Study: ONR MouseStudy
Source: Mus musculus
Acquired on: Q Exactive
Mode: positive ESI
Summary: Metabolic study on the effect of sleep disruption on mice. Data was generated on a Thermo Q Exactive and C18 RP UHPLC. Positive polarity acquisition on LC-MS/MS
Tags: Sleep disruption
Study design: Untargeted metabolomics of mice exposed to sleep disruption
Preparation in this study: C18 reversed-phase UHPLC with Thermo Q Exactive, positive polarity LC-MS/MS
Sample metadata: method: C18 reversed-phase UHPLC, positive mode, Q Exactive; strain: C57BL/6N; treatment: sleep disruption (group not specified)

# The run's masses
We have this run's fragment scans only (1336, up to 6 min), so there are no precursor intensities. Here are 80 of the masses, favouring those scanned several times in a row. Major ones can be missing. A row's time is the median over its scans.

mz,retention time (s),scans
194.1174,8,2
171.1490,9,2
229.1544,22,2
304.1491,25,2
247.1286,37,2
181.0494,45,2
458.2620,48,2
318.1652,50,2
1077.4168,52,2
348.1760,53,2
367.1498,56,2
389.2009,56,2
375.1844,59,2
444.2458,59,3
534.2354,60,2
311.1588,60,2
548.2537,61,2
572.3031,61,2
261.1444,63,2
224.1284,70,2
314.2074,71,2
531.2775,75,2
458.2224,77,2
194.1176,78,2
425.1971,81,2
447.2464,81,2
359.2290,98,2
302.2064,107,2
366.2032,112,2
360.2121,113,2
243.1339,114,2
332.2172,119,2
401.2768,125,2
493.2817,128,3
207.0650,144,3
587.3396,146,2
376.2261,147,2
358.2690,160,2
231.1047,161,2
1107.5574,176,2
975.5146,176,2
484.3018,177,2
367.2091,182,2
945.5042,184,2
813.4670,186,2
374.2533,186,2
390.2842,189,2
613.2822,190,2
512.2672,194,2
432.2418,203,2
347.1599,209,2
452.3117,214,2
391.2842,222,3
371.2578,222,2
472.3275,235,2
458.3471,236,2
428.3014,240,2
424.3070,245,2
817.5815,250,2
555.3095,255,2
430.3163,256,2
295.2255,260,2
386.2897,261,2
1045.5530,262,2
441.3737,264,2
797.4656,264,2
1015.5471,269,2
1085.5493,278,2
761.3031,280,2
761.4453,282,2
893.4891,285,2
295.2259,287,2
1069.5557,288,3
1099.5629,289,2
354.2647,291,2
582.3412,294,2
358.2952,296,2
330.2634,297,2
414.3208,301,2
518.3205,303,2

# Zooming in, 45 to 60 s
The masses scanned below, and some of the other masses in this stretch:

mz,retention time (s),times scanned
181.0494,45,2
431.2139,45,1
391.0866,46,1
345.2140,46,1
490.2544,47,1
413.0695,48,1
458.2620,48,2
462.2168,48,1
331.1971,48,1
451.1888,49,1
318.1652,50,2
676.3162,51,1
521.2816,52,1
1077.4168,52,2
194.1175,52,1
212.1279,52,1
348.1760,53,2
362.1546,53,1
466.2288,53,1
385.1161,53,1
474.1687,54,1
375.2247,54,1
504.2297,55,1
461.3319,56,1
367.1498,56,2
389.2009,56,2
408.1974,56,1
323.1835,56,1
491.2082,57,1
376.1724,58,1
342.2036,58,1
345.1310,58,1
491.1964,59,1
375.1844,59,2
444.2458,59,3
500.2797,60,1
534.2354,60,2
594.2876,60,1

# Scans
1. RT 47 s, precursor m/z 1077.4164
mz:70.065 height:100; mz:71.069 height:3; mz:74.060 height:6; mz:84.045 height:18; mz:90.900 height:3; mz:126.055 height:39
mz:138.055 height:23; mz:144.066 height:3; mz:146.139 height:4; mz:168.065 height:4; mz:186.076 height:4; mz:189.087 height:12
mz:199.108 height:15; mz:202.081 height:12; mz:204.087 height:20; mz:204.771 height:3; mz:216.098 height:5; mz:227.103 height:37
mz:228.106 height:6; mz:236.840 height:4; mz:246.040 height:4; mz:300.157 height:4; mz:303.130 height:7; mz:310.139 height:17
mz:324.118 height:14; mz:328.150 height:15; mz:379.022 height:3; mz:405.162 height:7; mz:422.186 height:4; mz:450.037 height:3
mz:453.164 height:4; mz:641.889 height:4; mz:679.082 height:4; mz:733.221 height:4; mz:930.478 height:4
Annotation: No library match. Formula: undetermined. Small ions: 84.045 C4H6NO+, 74.060 C3H8NO+, 70.065 C4H8N+. Commonly read as 84.045 (glutamate or glutamine fragment), 70.065 (proline immonium), though other structures fit.

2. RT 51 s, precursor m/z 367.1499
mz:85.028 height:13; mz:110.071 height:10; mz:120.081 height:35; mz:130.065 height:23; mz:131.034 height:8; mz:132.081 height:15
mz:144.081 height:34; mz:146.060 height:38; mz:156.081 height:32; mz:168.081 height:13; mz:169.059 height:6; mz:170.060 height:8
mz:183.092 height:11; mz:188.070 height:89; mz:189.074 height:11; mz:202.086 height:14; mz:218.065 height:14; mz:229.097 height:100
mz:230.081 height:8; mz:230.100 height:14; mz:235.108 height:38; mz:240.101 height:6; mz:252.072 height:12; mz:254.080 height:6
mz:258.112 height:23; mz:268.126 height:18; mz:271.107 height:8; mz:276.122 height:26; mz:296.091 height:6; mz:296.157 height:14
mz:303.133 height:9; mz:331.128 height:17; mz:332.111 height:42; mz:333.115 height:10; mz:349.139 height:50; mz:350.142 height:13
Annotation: [M+H]+ of C17H22N2O7; probably 1-beta-D-Glucopyranosyl-L-tryptophan, NC(Cc1cn(C2OC(CO)C(O)C(O)C2O)c2ccccc12)C(=O)O or a near isomer. Estimated probability 0.83.
Assigned peaks:
85.028 C4H5O2+
120.081 C8H10N+
130.065 C9H8N+
131.034 C5H7O4+
132.081 C9H10N+
144.081 C10H10N+
146.060 C9H8NO+
156.081 C11H10N+
168.081 C12H10N+ (loss of C5H13NO7)
170.060 C11H8NO+ (loss of C6H15NO6)
183.092 C12H11N2+ (loss of C5H12O7)
188.070 C11H10NO2+ (loss of C6H13NO5)
202.086 C12H12NO2+ (loss of C5H11NO5)
218.065 C8H12NO6+ (loss of C9H11NO)
229.097 C13H13N2O2+ (loss of C4H10O5)
230.081 C13H12NO3+ (loss of C4H11NO4)
235.108 C12H15N2O3+ (loss of C5H8O4)
240.101 C15H14NO2+
254.080 C15H12NO3+
258.112 C15H16NO3+ (loss of C2H7NO4)
271.107 C15H15N2O3+
276.122 C15H18NO4+ (loss of C2H5NO3)
296.091 C17H14NO4+
303.133 C16H19N2O4+ (loss of CH2O2 + H2O)
331.128 C17H19N2O5+ (loss of 2 H2O)
332.111 C17H18NO6+ (loss of H2O + NH3)
349.139 C17H21N2O6+ (loss of H2O)

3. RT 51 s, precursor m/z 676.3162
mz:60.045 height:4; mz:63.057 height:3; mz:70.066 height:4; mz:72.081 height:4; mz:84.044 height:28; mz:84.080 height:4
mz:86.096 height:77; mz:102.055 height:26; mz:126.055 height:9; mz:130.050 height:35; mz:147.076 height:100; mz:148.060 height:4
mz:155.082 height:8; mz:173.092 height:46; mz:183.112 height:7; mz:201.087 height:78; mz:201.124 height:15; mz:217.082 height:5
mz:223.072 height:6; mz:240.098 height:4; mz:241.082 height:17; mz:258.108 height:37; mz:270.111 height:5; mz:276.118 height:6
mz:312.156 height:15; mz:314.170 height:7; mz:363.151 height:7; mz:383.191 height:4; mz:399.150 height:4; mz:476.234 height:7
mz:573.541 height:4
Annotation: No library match. Formula: undetermined. Small ions: 173.092 C7H13N2O3+, 147.076 C5H11N2O3+, 130.050 C5H8NO3+, 126.055 C6H8NO2+, 102.055 C4H8NO2+, 86.096 C5H12N+, 84.044 C4H6NO+. Commonly read as 86.096 (leucine or isoleucine immonium), 84.044 (glutamate or glutamine fragment), though other structures fit.

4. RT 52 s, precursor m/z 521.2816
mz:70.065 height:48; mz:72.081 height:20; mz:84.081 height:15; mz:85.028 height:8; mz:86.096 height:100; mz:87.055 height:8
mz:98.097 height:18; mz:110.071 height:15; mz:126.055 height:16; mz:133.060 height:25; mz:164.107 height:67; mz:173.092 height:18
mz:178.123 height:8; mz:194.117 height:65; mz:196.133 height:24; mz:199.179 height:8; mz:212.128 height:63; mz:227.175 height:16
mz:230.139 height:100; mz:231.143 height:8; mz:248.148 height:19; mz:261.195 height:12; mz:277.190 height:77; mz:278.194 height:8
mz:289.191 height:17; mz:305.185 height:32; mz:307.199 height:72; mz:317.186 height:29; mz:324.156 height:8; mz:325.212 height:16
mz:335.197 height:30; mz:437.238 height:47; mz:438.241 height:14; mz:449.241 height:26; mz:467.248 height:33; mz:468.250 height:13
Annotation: Likely formula C22H40N4O10 ([M+H]+, ion C22H41N4O10+). Estimated probability 0.89. Class: Carboxylic acids and derivatives.
Assigned peaks:
70.065 C4H8N+
72.081 C4H10N+
84.081 C5H10N+
85.028 C4H5O2+
86.096 C5H12N+
87.055 C3H7N2O+
98.097 C6H12N+
110.071 C5H8N3+
126.055 C6H8NO2+
133.060 C4H9N2O3+
164.107 C10H14NO+
173.092 C7H13N2O3+
178.123 C11H16NO+
194.117 C11H16NO2+
196.133 C11H18NO2+
199.179 C11H23N2O+
212.128 C11H18NO3+
227.175 C12H23N2O2+
230.139 C11H20NO4+
248.148 C11H22NO5+
261.195 C16H25N2O+
277.190 C16H25N2O2+
325.212 C17H29N2O4+ (loss of C5H12N2O6)
449.241 C22H33N4O6+
467.248 C22H35N4O7+ (loss of 3 H2O)

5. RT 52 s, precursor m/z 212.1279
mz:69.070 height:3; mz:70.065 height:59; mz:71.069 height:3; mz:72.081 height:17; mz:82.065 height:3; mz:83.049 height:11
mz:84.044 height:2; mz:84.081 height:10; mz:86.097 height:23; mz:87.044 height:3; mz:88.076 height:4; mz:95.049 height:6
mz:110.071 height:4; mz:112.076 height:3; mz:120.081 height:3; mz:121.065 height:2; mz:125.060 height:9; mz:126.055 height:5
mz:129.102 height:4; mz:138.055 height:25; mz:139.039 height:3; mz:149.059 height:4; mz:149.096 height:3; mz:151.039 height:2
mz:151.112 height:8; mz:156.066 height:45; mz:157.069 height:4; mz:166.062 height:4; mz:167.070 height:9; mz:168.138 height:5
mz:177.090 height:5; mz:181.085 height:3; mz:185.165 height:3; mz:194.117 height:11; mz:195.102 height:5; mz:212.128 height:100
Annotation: The ion is C11H18NO3+. Estimated probability 0.99.
Assigned peaks:
69.070 C5H9+ (loss of C6H9NO3)
70.065 C4H8N+ (loss of C7H10O3)
72.081 C4H10N+ (loss of C7H8O3)
82.065 C5H8N+ (loss of C6H10O3)
83.049 C5H7O+ (loss of C6H11NO2)
84.044 C4H6NO+ (loss of C7H12O2)
84.081 C5H10N+ (loss of C6H8O3)
86.097 C5H12N+ (loss of C6H6O3)
87.044 C4H7O2+ (loss of C7H11NO)
88.076 C4H10NO+ (loss of C7H8O2)
95.049 C6H7O+ (loss of C5H11NO2)
112.076 C6H10NO+ (loss of C5H8O2)
120.081 C8H10N+ (loss of C3H8O3)
121.065 C8H9O+ (loss of C3H9NO2)
125.060 C7H9O2+ (loss of C4H9NO)
126.055 C6H8NO2+ (loss of C5H10O)
138.055 C7H8NO2+ (loss of C4H10O)
139.039 C7H7O3+ (loss of C4H11N)
149.059 C9H9O2+
149.096 C10H13O+ (loss of CH5NO2)
151.112 C10H15O+ (loss of CH3NO2)
156.066 C7H10NO3+ (loss of C4H8)
167.070 C9H11O3+ (loss of C2H7N)
168.138 C10H18NO+ (loss of CO2)
177.090 C11H13O2+ (loss of H2O + NH3)
181.085 C10H13O3+ (loss of CH5N)
194.117 C11H16NO2+ (loss of H2O)
195.102 C11H15O3+ (loss of NH3)
212.128 precursor

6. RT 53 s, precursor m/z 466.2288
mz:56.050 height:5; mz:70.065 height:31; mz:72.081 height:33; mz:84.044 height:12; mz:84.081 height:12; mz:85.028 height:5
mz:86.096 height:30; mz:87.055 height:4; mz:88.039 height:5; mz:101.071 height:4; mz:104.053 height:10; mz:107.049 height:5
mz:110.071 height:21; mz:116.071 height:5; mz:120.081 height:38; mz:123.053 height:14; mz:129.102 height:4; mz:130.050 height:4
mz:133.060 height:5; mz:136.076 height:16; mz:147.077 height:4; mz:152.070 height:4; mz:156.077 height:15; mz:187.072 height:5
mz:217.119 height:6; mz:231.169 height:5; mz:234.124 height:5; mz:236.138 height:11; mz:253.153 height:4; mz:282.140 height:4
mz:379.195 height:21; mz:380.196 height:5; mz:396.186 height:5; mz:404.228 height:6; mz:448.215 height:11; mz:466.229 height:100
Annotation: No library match. Tentative formulas, best first: C21H32N5O7+, score 0.29. Small ions: 136.076 C8H10NO+, 130.050 C5H8NO3+, 120.081 C8H10N+, 116.071 C5H10NO2+, 101.071 C4H9N2O+, 88.039 C3H6NO2+, 87.055 C3H7N2O+, 86.096 C5H12N+, 85.028 C4H5O2+, 84.081 C5H10N+, 84.044 C4H6NO+, 72.081 C4H10N+, 70.065 C4H8N+, 56.050 C3H6N+. Commonly read as 136.076 (tyrosine immonium), 120.081 (phenylalanine immonium), 86.096 (leucine or isoleucine immonium), though other structures fit.

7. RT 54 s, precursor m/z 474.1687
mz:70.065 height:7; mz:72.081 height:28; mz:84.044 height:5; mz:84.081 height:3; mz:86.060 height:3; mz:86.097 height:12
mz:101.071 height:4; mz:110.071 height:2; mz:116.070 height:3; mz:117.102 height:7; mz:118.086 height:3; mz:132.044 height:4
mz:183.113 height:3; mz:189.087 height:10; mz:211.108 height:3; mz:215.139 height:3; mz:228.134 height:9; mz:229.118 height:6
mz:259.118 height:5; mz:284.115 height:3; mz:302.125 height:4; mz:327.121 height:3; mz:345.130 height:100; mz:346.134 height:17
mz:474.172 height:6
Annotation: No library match. Tentative formulas, best first: C23H28N3O6S+, score 0.22. Small ions: 117.102 C5H13N2O+, 86.097 C5H12N+, 72.081 C4H10N+, 70.065 C4H8N+.

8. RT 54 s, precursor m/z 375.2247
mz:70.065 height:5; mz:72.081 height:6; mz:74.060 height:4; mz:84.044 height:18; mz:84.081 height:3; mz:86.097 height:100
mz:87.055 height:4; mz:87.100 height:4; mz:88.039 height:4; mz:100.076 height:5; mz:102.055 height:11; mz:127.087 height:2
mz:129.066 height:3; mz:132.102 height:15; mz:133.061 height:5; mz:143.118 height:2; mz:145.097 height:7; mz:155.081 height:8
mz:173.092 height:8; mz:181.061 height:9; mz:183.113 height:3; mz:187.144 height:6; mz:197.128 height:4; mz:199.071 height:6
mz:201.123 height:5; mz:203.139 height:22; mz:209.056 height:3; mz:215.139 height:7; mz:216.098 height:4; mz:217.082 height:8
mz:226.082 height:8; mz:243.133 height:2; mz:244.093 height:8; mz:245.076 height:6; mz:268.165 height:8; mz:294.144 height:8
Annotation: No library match. Formula: undetermined. Small ions: 173.092 C7H13N2O3+, 155.081 C7H11N2O2+, 145.097 C6H13N2O2+, 132.102 C6H14NO2+, 102.055 C4H8NO2+, 86.097 C5H12N+, 84.044 C4H6NO+, 72.081 C4H10N+. Commonly read as 86.097 (leucine or isoleucine immonium), 84.044 (glutamate or glutamine fragment), though other structures fit.

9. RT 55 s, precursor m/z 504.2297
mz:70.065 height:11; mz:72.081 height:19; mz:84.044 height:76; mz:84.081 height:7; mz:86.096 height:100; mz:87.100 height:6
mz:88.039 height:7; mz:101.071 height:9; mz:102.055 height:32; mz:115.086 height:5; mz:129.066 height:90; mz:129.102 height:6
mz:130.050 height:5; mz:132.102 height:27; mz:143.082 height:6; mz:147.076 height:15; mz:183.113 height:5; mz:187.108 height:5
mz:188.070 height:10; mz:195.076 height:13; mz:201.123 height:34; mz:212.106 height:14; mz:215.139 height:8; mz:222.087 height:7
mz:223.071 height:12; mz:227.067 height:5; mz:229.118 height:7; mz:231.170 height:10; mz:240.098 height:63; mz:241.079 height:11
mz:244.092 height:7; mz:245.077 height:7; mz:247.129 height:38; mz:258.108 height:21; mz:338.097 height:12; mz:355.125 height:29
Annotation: Likely formula C20H33N5O10 ([M+H]+, ion C20H34N5O10+). Estimated probability 0.98. Class: Polypeptides.
Assigned peaks:
70.065 C4H8N+
72.081 C4H10N+
84.044 C4H6NO+
84.081 C5H10N+
86.096 C5H12N+
88.039 C3H6NO2+
101.071 C4H9N2O+
102.055 C4H8NO2+
115.086 C5H11N2O+
129.066 C5H9N2O2+
129.102 C6H13N2O+
130.050 C5H8NO3+
132.102 C6H14NO2+
143.082 C6H11N2O2+
147.076 C5H11N2O3+
183.113 C9H15N2O2+
187.108 C8H15N2O3+
188.070 C11H10NO2+
195.076 C9H11N2O3+
201.123 C9H17N2O3+
212.106 C12H12N4+•
215.139 C10H19N2O3+
222.087 C10H12N3O3+
223.071 C10H11N2O4+
227.067 C9H11N2O5+
229.118 C10H17N2O4+
231.170 C11H23N2O3+
240.098 C10H14N3O4+
244.092 C9H14N3O5+
245.077 C9H13N2O6+
247.129 C10H19N2O5+
258.108 C10H16N3O5+
355.125 C14H19N4O7+ (loss of C6H15NO3)

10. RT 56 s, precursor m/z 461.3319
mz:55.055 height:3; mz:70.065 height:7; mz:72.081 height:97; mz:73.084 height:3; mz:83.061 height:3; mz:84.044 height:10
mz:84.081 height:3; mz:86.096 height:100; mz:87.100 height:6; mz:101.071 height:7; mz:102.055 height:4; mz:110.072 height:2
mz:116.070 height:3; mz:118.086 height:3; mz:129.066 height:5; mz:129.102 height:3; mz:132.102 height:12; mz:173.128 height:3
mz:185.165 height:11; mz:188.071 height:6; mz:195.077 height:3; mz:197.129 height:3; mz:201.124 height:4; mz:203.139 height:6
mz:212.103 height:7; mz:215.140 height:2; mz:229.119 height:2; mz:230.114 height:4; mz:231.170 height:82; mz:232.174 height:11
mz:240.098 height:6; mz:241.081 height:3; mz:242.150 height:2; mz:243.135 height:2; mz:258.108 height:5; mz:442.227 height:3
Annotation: The ion is C22H45N4O6+. Estimated probability 0.98. Class: Carboxylic acids and derivatives.
Assigned peaks:
70.065 C4H8N+
72.081 C4H10N+
84.044 C4H6NO+
86.096 C5H12N+
101.071 C4H9N2O+
102.055 C4H8NO2+
129.066 C5H9N2O2+
132.102 C6H14NO2+
185.165 C10H21N2O+
188.071 C11H10NO2+
203.139 C9H19N2O3+
212.103 C9H14N3O3+
231.170 C11H23N2O3+
240.098 C10H14N3O4+

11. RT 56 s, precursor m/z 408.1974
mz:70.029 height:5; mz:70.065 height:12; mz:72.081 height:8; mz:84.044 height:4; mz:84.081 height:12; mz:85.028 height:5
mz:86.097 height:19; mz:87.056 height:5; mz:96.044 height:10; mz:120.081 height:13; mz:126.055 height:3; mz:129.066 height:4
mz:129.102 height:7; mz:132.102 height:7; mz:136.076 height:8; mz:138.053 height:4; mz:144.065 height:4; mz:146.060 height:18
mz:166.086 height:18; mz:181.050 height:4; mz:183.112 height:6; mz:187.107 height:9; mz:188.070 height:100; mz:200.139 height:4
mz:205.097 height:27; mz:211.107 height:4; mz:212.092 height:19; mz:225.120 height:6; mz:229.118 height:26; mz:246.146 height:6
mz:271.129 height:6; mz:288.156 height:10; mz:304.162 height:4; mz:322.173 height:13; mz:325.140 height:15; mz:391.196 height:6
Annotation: Likely formula C16H29N3O9 ([M+H]+, ion C16H30N3O9+). A better scan would help confirm this. Estimated probability 0.71.
Assigned peaks:
70.029 C3H4NO+
70.065 C4H8N+
72.081 C4H10N+
84.044 C4H6NO+
84.081 C5H10N+
85.028 C4H5O2+
86.097 C5H12N+
87.056 C3H7N2O+
96.044 C5H6NO+
120.081 C8H10N+
129.066 C5H9N2O2+
129.102 C6H13N2O+
132.102 C6H14NO2+
136.076 C8H10NO+
146.060 C9H8NO+
166.086 C9H12NO2+
183.112 C9H15N2O2+
187.107 C8H15N2O3+
188.070 C11H10NO2+
205.097 C11H13N2O2+
211.107 C10H15N2O3+ (loss of C6H15NO6)
212.092 C10H14NO4+ (loss of C6H16N2O5)
229.118 C10H17N2O4+ (loss of C6H13NO5)
246.146 C10H20N3O4+ (loss of C6H10O5)
271.129 C12H19N2O5+ (loss of C4H11NO4)
288.156 C12H22N3O5+ (loss of C4H8O4)
325.140 C15H21N2O6+

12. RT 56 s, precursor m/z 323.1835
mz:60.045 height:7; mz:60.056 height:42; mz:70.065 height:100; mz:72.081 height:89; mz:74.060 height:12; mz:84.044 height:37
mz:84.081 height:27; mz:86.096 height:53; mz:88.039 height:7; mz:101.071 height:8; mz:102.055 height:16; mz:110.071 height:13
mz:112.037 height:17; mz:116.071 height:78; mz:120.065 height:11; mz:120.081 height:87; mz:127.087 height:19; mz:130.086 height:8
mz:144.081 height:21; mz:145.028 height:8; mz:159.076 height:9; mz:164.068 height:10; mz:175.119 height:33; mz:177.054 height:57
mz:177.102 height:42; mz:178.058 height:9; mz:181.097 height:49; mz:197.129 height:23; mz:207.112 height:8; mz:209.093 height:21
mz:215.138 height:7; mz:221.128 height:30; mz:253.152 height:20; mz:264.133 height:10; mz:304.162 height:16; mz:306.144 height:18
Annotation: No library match. Formula: undetermined. Small ions: 159.076 C6H11N2O3+, 144.081 C10H10N+, 127.087 C6H11N2O+, 120.081 C8H10N+, 120.065 C4H10NO3+, 116.071 C5H10NO2+, 110.071 C5H8N3+, 102.055 C4H8NO2+, 101.071 C4H9N2O+, 88.039 C3H6NO2+, 86.096 C5H12N+, 84.081 C5H10N+, 84.044 C4H6NO+, 74.060 C3H8NO+, 72.081 C4H10N+, 70.065 C4H8N+, 60.045 C2H6NO+. Commonly read as 120.081 (phenylalanine immonium), 86.096 (leucine or isoleucine immonium), 84.081 (lysine or pipecolate immonium), though other structures fit.

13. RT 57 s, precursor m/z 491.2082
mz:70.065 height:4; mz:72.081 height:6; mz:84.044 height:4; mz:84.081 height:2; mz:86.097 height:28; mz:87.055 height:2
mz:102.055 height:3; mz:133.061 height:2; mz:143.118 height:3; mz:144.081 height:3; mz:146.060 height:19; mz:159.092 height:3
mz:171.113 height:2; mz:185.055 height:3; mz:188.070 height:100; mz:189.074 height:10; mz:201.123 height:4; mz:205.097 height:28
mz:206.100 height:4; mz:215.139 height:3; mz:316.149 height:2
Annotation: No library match. Formula: undetermined. Small ions: 86.097 C5H12N+, 72.081 C4H10N+. Commonly read as 86.097 (leucine or isoleucine immonium), though other structures fit.

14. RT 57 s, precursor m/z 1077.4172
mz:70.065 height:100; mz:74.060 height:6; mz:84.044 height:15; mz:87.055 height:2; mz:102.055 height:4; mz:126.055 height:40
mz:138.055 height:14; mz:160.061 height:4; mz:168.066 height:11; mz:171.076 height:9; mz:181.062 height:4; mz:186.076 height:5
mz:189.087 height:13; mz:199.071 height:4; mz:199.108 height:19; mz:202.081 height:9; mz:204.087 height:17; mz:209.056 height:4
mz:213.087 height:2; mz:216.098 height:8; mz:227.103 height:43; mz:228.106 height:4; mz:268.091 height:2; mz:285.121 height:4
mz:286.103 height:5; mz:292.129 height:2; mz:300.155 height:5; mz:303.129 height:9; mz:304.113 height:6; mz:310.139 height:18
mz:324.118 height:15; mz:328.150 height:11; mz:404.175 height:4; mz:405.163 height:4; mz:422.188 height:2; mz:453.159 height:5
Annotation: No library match. Formula: undetermined. Small ions: 171.076 C7H11N2O3+, 168.066 C8H10NO3+, 126.055 C6H8NO2+, 84.044 C4H6NO+, 74.060 C3H8NO+, 70.065 C4H8N+. Commonly read as 84.044 (glutamate or glutamine fragment), 70.065 (proline immonium), though other structures fit.

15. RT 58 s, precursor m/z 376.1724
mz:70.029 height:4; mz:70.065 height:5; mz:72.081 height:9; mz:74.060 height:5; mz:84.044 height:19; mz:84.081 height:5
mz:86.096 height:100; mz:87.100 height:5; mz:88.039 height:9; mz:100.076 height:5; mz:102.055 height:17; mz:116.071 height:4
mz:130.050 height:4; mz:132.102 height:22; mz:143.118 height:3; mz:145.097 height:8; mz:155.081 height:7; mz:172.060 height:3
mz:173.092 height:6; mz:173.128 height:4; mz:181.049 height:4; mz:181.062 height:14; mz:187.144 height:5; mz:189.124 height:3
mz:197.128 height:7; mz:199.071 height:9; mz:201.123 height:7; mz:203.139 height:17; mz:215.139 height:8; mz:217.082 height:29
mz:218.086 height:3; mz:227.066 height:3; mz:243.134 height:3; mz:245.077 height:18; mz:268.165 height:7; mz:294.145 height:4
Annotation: Likely formula C15H25N3O8 ([M+H]+, ion C15H26N3O8+). Estimated probability 0.94. Class: Polypeptides.
Assigned peaks:
70.029 C3H4NO+
70.065 C4H8N+
72.081 C4H10N+
74.060 C3H8NO+
84.044 C4H6NO+
84.081 C5H10N+
86.096 C5H12N+
88.039 C3H6NO2+
100.076 C5H10NO+
102.055 C4H8NO2+
116.071 C5H10NO2+
132.102 C6H14NO2+
145.097 C6H13N2O2+
155.081 C7H11N2O2+
173.092 C7H13N2O3+
187.144 C9H19N2O2+ (loss of C6H7NO6)
197.128 C10H17N2O2+ (loss of C5H9NO6)
199.071 C8H11N2O4+ (loss of C7H15NO4)
201.123 C9H17N2O3+ (loss of C6H9NO5)
203.139 C9H19N2O3+ (loss of C6H7NO5)
215.139 C10H19N2O3+ (loss of C5H7NO5)
217.082 C8H13N2O5+ (loss of C7H13NO3)
245.077 C9H13N2O6+ (loss of C6H13NO2)
268.165 C13H22N3O3+ (loss of C2H4O5)
294.145 C14H20N3O4+
Possible structures for C15H25N3O8 [M+H]+ (probability):
0.10 Asp-Glu-Leu, CC(C)CC(NC(=O)C(CCC(=O)O)NC(=O)C(N)CC(=O)O)C(=O)O
0.07 Asp-Glu-Ile, CCC(C)C(NC(=O)C(CCC(=O)O)NC(=O)C(N)CC(=O)O)C(=O)O
0.04 Glu-Asp-Ile, CCC(C)C(NC(=O)C(CC(=O)O)NC(=O)C(N)CCC(=O)O)C(=O)O
0.79 something else

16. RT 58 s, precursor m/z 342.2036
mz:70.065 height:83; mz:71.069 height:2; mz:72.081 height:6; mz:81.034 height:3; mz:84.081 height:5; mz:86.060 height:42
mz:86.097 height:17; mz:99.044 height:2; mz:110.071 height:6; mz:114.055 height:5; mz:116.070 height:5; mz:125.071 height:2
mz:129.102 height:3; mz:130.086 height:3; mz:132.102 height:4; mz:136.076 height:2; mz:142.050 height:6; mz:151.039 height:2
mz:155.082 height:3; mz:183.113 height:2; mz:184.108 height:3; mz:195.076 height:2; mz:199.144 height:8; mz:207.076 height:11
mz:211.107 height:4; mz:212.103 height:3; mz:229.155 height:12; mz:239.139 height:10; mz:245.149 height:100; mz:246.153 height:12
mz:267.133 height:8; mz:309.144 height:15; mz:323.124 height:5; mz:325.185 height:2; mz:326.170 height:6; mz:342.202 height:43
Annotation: Likely formula C16H27N3O5 ([M+H]+, ion C16H28N3O5+). Estimated probability 0.96. Class: Carboxylic acids and derivatives.
Assigned peaks:
70.065 C4H8N+
72.081 C4H10N+
84.081 C5H10N+
86.060 C4H8NO+
86.097 C5H12N+
110.071 C5H8N3+
114.055 C5H8NO2+
116.070 C5H10NO2+
132.102 C6H14NO2+
142.050 C6H8NO3+
199.144 C10H19N2O2+ (loss of C6H9NO3)
211.107 C10H15N2O3+ (loss of C6H13NO2)
229.155 C11H21N2O3+ (loss of C5H7NO2)
239.139 C12H19N2O3+ (loss of C4H9NO2)
245.149 C11H21N2O4+ (loss of C5H7NO)
267.133 C13H19N2O4+ (loss of C3H9NO)
326.170 C15H24N3O5+ (loss of CH4)
342.202 precursor
Possible structures for C16H27N3O5 [M+H]+ (probability):
0.09 CCC(C)C(NC(=O)C1CC(O)CN1C(=O)C1CCCN1)C(=O)O (in silico)
0.05 CC(C)CC(NC(=O)C1CC(O)CN1C(=O)C1CCCN1)C(=O)O (in silico)
0.86 something else

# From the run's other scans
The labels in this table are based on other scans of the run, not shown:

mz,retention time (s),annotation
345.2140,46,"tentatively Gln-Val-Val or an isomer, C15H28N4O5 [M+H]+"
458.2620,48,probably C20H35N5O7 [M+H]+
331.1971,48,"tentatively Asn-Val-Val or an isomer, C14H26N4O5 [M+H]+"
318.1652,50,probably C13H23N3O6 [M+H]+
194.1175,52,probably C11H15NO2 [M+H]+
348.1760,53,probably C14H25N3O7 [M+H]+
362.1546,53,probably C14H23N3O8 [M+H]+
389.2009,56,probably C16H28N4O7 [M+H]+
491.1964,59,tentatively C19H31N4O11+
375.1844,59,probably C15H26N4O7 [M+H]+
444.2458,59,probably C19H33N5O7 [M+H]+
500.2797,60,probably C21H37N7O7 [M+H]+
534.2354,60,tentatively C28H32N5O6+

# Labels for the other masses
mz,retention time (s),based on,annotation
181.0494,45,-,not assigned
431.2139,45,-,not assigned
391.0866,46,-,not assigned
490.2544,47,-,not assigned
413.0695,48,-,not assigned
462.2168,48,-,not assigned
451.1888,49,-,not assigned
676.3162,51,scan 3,not assigned
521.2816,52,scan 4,probably C22H40N4O10 [M+H]+
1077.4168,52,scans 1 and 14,not assigned
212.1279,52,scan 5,C11H18NO3+
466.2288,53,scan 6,not assigned
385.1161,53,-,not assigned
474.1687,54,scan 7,not assigned
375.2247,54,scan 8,not assigned
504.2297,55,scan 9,probably C20H33N5O10 [M+H]+
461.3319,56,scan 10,C22H45N4O6+
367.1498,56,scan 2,"likely 1-beta-D-Glucopyranosyl-L-tryptophan or an isomer, C17H22N2O7 [M+H]+"
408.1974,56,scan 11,probably C16H29N3O9 [M+H]+
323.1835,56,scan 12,not assigned
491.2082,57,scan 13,not assigned
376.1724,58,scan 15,probably C15H25N3O8 [M+H]+
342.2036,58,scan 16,probably C16H27N3O5 [M+H]+
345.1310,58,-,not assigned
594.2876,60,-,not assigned